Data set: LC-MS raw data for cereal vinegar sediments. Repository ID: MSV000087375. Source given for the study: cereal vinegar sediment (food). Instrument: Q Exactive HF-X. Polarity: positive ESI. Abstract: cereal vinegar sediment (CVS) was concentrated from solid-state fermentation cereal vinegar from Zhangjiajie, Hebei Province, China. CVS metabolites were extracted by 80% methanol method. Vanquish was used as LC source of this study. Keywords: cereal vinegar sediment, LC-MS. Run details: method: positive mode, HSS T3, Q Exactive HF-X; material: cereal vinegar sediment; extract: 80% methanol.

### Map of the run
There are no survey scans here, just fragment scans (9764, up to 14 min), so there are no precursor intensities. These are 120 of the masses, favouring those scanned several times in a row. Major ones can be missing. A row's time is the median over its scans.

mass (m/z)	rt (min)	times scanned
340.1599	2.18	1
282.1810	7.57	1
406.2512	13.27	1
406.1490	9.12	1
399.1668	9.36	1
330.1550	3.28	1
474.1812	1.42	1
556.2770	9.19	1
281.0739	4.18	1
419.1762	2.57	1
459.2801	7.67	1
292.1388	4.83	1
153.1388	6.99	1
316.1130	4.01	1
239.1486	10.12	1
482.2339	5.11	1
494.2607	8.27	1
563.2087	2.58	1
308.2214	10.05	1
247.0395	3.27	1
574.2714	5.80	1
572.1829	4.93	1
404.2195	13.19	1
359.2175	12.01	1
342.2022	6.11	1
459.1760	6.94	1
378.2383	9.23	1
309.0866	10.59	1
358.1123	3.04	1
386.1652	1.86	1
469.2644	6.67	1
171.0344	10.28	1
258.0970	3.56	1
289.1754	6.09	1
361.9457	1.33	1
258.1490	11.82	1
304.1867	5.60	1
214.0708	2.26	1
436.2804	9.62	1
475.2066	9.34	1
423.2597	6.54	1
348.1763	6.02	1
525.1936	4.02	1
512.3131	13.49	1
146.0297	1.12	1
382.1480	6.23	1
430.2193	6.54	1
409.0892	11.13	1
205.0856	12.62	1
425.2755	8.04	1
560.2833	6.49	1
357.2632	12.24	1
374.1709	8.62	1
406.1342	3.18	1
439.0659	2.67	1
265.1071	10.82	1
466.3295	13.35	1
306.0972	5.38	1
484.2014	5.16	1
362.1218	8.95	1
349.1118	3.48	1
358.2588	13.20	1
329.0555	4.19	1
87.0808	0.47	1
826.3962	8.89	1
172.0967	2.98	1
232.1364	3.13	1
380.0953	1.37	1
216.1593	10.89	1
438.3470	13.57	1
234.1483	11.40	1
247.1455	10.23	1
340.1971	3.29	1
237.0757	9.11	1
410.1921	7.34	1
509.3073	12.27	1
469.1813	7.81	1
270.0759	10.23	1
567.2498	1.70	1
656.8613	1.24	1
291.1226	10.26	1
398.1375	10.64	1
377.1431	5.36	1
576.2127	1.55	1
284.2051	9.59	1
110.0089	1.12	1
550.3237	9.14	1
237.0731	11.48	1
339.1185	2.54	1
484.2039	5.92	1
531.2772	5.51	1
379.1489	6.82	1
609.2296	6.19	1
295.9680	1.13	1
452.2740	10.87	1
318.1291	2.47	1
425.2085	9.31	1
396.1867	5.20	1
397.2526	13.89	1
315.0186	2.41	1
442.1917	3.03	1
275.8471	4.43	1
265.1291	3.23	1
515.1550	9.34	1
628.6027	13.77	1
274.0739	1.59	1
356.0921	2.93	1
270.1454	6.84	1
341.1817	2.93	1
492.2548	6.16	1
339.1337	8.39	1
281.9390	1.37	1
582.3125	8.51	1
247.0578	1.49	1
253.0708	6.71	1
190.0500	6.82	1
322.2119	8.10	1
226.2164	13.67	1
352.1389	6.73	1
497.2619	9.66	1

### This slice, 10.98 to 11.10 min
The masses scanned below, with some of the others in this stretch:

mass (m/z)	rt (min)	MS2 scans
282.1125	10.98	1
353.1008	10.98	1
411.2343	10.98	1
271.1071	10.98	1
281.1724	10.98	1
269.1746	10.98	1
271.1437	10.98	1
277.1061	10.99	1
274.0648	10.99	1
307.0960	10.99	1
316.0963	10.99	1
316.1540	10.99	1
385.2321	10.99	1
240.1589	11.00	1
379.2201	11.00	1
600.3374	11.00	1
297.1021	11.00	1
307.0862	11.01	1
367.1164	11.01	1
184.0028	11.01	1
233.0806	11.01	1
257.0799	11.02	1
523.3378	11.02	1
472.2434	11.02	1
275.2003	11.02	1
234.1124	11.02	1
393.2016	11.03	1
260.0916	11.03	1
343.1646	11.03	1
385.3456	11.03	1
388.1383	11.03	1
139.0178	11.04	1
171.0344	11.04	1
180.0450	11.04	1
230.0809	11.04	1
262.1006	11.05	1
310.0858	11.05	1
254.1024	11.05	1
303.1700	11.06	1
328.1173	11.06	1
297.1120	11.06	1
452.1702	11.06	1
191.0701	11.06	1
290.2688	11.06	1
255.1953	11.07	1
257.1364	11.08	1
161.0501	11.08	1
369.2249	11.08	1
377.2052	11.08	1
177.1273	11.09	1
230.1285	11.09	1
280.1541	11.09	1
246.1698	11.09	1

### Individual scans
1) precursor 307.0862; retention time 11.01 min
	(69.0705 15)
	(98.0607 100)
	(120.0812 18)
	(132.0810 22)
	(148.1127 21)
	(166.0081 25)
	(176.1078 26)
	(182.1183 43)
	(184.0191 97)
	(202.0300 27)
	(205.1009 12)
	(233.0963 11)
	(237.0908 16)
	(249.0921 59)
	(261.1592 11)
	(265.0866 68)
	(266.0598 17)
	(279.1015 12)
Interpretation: Low-mass fragments fit 148.1127 C10H14N+, 132.0810 C9H10N+, 120.0812 C8H10N+, 98.0607 C5H8NO+, 69.0705 C5H9+.

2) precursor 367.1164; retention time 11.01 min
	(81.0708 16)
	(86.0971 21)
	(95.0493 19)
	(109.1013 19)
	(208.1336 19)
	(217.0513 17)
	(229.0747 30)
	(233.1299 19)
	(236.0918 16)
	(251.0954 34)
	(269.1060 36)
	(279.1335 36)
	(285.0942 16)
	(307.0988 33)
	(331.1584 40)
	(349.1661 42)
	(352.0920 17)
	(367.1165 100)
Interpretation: Low-mass fragments fit 109.1013 C8H13+, 95.0493 C6H7O+, 86.0971 C5H12N+, 81.0708 C6H9+.

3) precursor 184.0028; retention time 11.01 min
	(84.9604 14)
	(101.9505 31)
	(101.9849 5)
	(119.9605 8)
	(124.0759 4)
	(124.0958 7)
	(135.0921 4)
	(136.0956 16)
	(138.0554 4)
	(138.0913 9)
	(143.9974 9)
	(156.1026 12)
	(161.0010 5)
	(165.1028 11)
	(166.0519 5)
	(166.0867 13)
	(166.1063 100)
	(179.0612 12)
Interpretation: Unassigned.

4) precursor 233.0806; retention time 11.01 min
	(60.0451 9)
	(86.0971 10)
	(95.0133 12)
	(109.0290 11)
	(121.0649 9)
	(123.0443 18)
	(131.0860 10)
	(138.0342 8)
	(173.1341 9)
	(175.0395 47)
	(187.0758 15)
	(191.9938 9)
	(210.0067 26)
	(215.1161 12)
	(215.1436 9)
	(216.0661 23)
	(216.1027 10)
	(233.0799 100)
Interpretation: Neutral losses: CH2O2 to 187.0758. Low-mass fragments fit 131.0860 C10H11+, 123.0443 C7H7O2+, 121.0649 C8H9O+, 109.0290 C6H5O2+, 95.0133 C5H3O2+, 86.0971 C5H12N+, 60.0451 C2H6NO+.

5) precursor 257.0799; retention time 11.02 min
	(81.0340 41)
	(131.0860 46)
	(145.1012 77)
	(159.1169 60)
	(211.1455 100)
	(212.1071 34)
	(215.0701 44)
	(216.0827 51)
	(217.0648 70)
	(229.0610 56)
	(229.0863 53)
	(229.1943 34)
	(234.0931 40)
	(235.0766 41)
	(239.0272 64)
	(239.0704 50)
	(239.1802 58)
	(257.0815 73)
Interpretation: Neutral losses: H2O to 239.0704, CO to 229.0863, C2H2O to 215.0701. Low-mass fragments fit 131.0860 C10H11+, 81.0340 C5H5O+.

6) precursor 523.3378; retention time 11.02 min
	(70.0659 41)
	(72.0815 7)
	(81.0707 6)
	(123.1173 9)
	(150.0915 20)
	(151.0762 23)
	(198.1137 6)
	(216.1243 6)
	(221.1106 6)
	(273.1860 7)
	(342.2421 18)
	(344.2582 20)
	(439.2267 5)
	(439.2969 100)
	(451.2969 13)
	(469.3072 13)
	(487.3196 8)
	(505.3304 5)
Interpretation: Ion formula probably C28H47N2O7+.
Peak formulas, by exact mass:
  505.3304 C28H45N2O6+
  487.3196 C28H43N2O5+
  469.3072 C28H41N2O4+
  451.2969 C28H39N2O3+
  439.2969 C27H39N2O3+
  273.1860 C18H25O2+
  216.1243 C10H18NO4+
  198.1137 C10H16NO3+
  151.0762 C9H11O2+
  150.0915 C9H12NO+
  123.1173 C9H15+
  81.0707 C6H9+
  72.0815 C4H10N+
  70.0659 C4H8N+

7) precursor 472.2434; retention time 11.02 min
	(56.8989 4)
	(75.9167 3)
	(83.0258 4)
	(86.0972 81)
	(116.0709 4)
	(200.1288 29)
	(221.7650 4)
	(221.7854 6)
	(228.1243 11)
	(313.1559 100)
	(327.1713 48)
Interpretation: Low-mass fragments fit 86.0972 C5H12N+. Candidate ion formulas, none certain: C21H40NNaO7P+, score 0.37; C25H34N3O6+, score 0.18.

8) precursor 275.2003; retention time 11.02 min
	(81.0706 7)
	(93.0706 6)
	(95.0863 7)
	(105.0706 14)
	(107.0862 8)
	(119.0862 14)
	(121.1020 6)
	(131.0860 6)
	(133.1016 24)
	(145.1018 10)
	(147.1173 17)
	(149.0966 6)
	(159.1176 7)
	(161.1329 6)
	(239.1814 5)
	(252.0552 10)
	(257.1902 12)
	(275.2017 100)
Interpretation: Ion formula C18H27O2+; adduct and structure open. Class: Fatty Acyls.
Peak formulas, by exact mass:
  275.2017 precursor
  257.1902 C18H25O+
  239.1814 C18H23+
  161.1329 C12H17+
  159.1176 C12H15+
  149.0966 C10H13O+
  147.1173 C11H15+
  145.1018 C11H13+
  133.1016 C10H13+
  131.0860 C10H11+
  121.1020 C9H13+
  119.0862 C9H11+
  107.0862 C8H11+
  105.0706 C8H9+
  95.0863 C7H11+
  93.0706 C7H9+
  81.0706 C6H9+

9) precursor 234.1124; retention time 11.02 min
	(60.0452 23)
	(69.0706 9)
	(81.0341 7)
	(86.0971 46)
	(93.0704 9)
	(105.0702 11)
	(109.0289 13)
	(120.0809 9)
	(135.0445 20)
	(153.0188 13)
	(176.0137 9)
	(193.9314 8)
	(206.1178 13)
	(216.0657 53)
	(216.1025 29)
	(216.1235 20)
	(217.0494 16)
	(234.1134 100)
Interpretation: Ion formula probably C13H16NO3+.
Peak formulas, by exact mass:
  234.1134 precursor
  216.1025 C13H14NO2+
  206.1178 C12H16NO2+
  135.0445 C8H7O2+
  120.0809 C8H10N+
  109.0289 C6H5O2+
  105.0702 C8H9+
  93.0704 C7H9+
  86.0971 C5H12N+
  81.0341 C5H5O+
  69.0706 C5H9+
  60.0452 C2H6NO+

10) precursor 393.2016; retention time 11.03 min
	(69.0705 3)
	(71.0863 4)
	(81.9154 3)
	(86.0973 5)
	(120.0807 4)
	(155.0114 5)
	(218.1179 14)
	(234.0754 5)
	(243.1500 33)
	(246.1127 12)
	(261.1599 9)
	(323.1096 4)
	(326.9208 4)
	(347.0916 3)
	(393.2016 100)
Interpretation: Neutral losses: C5H8O4 to 261.1599. Low-mass fragments fit 86.0973 C5H12N+, 71.0863 C5H11+, 69.0705 C5H9+.

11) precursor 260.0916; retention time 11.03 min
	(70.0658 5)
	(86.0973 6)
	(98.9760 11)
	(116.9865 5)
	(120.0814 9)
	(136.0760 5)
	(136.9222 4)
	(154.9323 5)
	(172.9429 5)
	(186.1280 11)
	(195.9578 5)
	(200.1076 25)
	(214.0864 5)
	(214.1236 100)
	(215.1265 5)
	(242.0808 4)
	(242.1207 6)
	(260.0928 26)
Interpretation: Ion formula probably C14H14NO4+. Some main peaks are unassigned, so the spectrum may be mixed.

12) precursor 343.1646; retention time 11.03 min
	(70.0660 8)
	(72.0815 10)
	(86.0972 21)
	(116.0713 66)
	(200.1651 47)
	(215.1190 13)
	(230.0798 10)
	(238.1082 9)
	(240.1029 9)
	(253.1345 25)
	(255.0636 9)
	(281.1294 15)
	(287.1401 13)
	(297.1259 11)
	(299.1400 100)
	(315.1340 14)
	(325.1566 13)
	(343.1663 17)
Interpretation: Ion formula probably C19H23N2O4+.
Peak formulas, by exact mass:
  343.1663 precursor
  325.1566 C19H21N2O3+
  299.1400 C17H19N2O3+
  287.1401 C16H19N2O3+
  281.1294 C17H17N2O2+
  253.1345 C16H17N2O+
  240.1029 C15H14NO2+
  238.1082 C12H16NO4+
  215.1190 C13H15N2O+
  116.0713 C5H10NO2+
  86.0972 C5H12N+
  72.0815 C4H10N+
  70.0660 C4H8N+

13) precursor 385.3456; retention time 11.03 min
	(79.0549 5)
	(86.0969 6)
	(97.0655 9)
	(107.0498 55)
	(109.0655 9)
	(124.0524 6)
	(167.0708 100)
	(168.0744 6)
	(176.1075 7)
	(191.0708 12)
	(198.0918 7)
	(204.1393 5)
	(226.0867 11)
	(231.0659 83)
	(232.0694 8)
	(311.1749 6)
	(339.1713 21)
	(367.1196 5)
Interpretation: Low-mass fragments fit 109.0655 C7H9O+, 107.0498 C7H7O+, 97.0655 C6H9O+, 86.0969 C5H12N+, 79.0549 C6H7+.

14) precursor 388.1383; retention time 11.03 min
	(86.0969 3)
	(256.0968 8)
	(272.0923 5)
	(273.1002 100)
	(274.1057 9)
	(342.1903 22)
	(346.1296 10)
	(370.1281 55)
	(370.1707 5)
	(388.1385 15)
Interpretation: Unknown.

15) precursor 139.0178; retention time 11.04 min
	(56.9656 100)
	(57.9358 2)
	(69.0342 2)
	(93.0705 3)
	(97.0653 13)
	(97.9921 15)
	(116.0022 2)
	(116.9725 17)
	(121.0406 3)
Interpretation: Reads as calcium adduct ion (CaC4H7N2O+).

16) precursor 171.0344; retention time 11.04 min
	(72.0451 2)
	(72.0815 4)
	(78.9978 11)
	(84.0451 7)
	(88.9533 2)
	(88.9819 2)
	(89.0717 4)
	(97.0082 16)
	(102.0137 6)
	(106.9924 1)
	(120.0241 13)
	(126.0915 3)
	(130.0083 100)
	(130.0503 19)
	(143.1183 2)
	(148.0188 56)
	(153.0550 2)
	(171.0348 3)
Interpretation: Low-mass fragments fit 84.0451 C4H6NO+.

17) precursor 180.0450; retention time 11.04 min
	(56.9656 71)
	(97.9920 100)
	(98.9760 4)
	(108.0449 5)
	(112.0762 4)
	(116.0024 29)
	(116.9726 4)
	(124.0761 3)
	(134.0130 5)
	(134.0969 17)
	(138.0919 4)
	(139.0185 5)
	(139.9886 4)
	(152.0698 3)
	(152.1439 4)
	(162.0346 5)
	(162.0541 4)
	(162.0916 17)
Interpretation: Reads as calcium adduct ion (CaC6H10N3O+).

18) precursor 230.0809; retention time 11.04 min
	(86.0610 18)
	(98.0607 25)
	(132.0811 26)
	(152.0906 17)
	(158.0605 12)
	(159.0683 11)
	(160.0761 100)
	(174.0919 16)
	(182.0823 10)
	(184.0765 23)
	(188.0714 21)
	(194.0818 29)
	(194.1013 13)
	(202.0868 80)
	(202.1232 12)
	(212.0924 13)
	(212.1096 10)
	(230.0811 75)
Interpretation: Ion formula C13H12NO3+; adduct and structure open.
Peak formulas, by exact mass:
  230.0811 precursor
  202.0868 C12H12NO2+
  188.0714 C11H10NO2+
  184.0765 C12H10NO+
  174.0919 C11H12NO+
  160.0761 C10H10NO+
  159.0683 C10H9NO+•
  158.0605 C10H8NO+
  132.0811 C9H10N+
  98.0607 C5H8NO+

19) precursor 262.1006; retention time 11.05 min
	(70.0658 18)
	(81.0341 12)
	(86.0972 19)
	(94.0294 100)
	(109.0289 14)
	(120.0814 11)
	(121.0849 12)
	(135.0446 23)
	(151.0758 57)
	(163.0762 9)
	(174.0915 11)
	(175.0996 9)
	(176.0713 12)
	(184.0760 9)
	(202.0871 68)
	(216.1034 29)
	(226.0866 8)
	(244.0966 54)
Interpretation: Low-mass fragments fit 120.0814 C8H10N+, 94.0294 C5H4NO+, 81.0341 C5H5O+, 70.0658 C4H8N+.

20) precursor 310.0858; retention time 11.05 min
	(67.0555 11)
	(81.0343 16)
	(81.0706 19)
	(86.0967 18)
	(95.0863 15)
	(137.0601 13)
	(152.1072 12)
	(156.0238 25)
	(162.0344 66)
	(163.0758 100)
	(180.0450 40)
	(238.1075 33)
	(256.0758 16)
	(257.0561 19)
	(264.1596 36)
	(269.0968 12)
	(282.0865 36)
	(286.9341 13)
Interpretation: Ion formula probably C13H16N3O4S+.
Peak formulas, by exact mass:
  256.0758 C10H14N3O3S+
  238.1075 C12H16NO4+
  163.0758 C10H11O2+
  156.0238 C5H6N3OS+
  152.1072 C9H14NO+
  137.0601 C8H9O2+
  95.0863 C7H11+
  86.0967 C5H12N+
  81.0706 C6H9+
  81.0343 C5H5O+
  67.0555 C5H7+

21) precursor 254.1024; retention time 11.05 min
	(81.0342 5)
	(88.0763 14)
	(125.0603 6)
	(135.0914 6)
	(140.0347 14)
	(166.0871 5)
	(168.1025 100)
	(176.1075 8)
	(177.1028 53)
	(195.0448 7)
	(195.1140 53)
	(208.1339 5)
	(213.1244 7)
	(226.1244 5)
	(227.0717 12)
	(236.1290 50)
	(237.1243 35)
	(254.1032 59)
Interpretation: Ion formula probably C12H16NO5+. This ion alone may not settle the call.

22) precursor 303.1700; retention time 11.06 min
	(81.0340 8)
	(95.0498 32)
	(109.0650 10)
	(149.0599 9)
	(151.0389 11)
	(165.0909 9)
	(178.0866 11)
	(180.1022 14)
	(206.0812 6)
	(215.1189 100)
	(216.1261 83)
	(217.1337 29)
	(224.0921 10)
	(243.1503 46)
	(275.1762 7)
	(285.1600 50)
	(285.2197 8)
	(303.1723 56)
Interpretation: Ion formula probably C17H23N2O3+.
Peak formulas, by exact mass:
  303.1723 precursor
  275.1762 C16H23N2O2+
  243.1503 C15H19N2O+
  217.1337 C13H17N2O+
  216.1261 C13H16N2O+•
  215.1189 C13H15N2O+
  206.0812 C11H12NO3+
  180.1022 C10H14NO2+
  178.0866 C10H12NO2+
  165.0909 C10H13O2+
  151.0389 C8H7O3+
  149.0599 C9H9O2+
  109.0650 C7H9O+
  95.0498 C6H7O+
  81.0340 C5H5O+

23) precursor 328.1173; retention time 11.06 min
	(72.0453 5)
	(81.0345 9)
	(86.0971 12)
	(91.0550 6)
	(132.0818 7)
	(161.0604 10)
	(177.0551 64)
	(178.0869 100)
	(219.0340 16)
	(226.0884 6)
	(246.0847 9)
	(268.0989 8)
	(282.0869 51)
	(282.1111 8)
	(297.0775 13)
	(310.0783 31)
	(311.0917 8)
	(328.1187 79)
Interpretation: Neutral losses: CH5N to 297.0775. Low-mass fragments fit 132.0818 C9H10N+, 91.0550 C7H7+, 86.0971 C5H12N+, 72.0453 C3H6NO+.

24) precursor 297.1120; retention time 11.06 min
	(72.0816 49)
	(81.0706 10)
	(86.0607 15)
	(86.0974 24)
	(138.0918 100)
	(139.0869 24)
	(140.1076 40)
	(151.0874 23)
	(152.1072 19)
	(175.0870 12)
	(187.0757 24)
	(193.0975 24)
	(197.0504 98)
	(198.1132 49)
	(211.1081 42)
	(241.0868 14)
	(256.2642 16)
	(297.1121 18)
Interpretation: Low-mass fragments fit 152.1072 C9H14NO+, 151.0874 C8H11N2O+, 140.1076 C8H14NO+, 139.0869 C7H11N2O+, 138.0918 C8H12NO+, 86.0974 C5H12N+, 86.0607 C4H8NO+, 81.0706 C6H9+, 72.0816 C4H10N+.

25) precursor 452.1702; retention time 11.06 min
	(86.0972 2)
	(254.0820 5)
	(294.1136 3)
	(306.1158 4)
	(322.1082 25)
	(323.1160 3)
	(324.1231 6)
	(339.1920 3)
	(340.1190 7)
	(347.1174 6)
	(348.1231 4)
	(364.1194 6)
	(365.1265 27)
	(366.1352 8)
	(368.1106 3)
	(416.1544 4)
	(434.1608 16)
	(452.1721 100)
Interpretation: Ion formula C25H26NO7+; adduct and structure open.
Peak formulas, by exact mass:
  452.1721 precursor
  434.1608 C25H24NO6+
  366.1352 C21H20NO5+
  365.1265 C21H19NO5+•
  364.1194 C21H18NO5+
  348.1231 C18H20O7+•
  347.1174 C21H17NO4+•
  340.1190 C19H18NO5+
  323.1160 C19H17NO4+•
  322.1082 C19H16NO4+
  294.1136 C18H16NO3+
  254.0820 C15H12NO3+
  86.0972 C5H12N+

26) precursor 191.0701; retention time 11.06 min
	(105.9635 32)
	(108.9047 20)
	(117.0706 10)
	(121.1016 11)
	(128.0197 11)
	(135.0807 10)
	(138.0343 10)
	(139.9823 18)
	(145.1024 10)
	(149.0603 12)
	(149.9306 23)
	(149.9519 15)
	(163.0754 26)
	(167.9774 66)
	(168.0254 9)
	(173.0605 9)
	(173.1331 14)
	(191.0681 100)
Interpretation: Neutral losses: H2O to 173.0605, CO to 163.0754, C2H2O to 149.0603, C2H2O3 to 117.0706. Low-mass fragments fit 135.0807 C9H11O+, 117.0706 C9H9+.

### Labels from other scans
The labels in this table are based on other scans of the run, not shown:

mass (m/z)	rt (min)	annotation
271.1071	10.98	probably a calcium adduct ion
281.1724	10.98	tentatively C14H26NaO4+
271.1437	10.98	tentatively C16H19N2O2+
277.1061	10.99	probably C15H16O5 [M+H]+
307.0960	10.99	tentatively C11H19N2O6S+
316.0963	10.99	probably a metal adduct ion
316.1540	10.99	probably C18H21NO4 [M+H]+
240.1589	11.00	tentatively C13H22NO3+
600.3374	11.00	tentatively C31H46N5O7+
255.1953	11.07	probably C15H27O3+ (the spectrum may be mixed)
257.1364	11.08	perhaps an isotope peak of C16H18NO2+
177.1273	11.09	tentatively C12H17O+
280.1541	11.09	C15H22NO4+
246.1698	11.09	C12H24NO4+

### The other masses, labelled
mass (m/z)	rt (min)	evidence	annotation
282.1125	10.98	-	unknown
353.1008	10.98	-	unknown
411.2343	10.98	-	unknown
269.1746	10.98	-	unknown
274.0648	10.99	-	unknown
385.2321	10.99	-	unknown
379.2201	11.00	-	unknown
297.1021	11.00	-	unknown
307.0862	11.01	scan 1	unknown
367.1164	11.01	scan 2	unknown
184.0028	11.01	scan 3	unknown
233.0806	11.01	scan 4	unknown
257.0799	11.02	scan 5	unknown
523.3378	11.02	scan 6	tentatively C28H47N2O7+
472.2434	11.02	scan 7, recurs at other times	unknown (perhaps background, or a peak's tail)
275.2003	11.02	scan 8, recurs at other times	C18H27O2+ (perhaps background, or a peak's tail)
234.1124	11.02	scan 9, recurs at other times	tentatively C13H16NO3+ (perhaps background, or a peak's tail)
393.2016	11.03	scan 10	unknown
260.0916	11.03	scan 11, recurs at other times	tentatively C14H14NO4+ (the spectrum may be mixed) (perhaps background, or a peak's tail)
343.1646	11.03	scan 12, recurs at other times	tentatively C19H23N2O4+ (perhaps background, or a peak's tail)
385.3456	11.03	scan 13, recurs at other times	unknown (perhaps background, or a peak's tail)
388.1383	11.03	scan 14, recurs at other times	unknown (perhaps background, or a peak's tail)
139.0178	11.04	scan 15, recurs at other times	probably a calcium adduct ion (perhaps background, or a peak's tail)
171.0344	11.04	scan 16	unknown
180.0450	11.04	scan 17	probably a calcium adduct ion
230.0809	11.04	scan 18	C13H12NO3+
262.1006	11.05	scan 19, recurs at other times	unknown (perhaps background, or a peak's tail)
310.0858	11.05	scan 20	tentatively C13H16N3O4S+
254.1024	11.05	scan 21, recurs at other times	tentatively C12H16NO5+ (perhaps background, or a peak's tail)
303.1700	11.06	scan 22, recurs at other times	tentatively C17H23N2O3+ (perhaps background, or a peak's tail)
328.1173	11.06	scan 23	unknown
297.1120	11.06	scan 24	unknown
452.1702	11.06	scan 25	C25H26NO7+
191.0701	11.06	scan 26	unknown
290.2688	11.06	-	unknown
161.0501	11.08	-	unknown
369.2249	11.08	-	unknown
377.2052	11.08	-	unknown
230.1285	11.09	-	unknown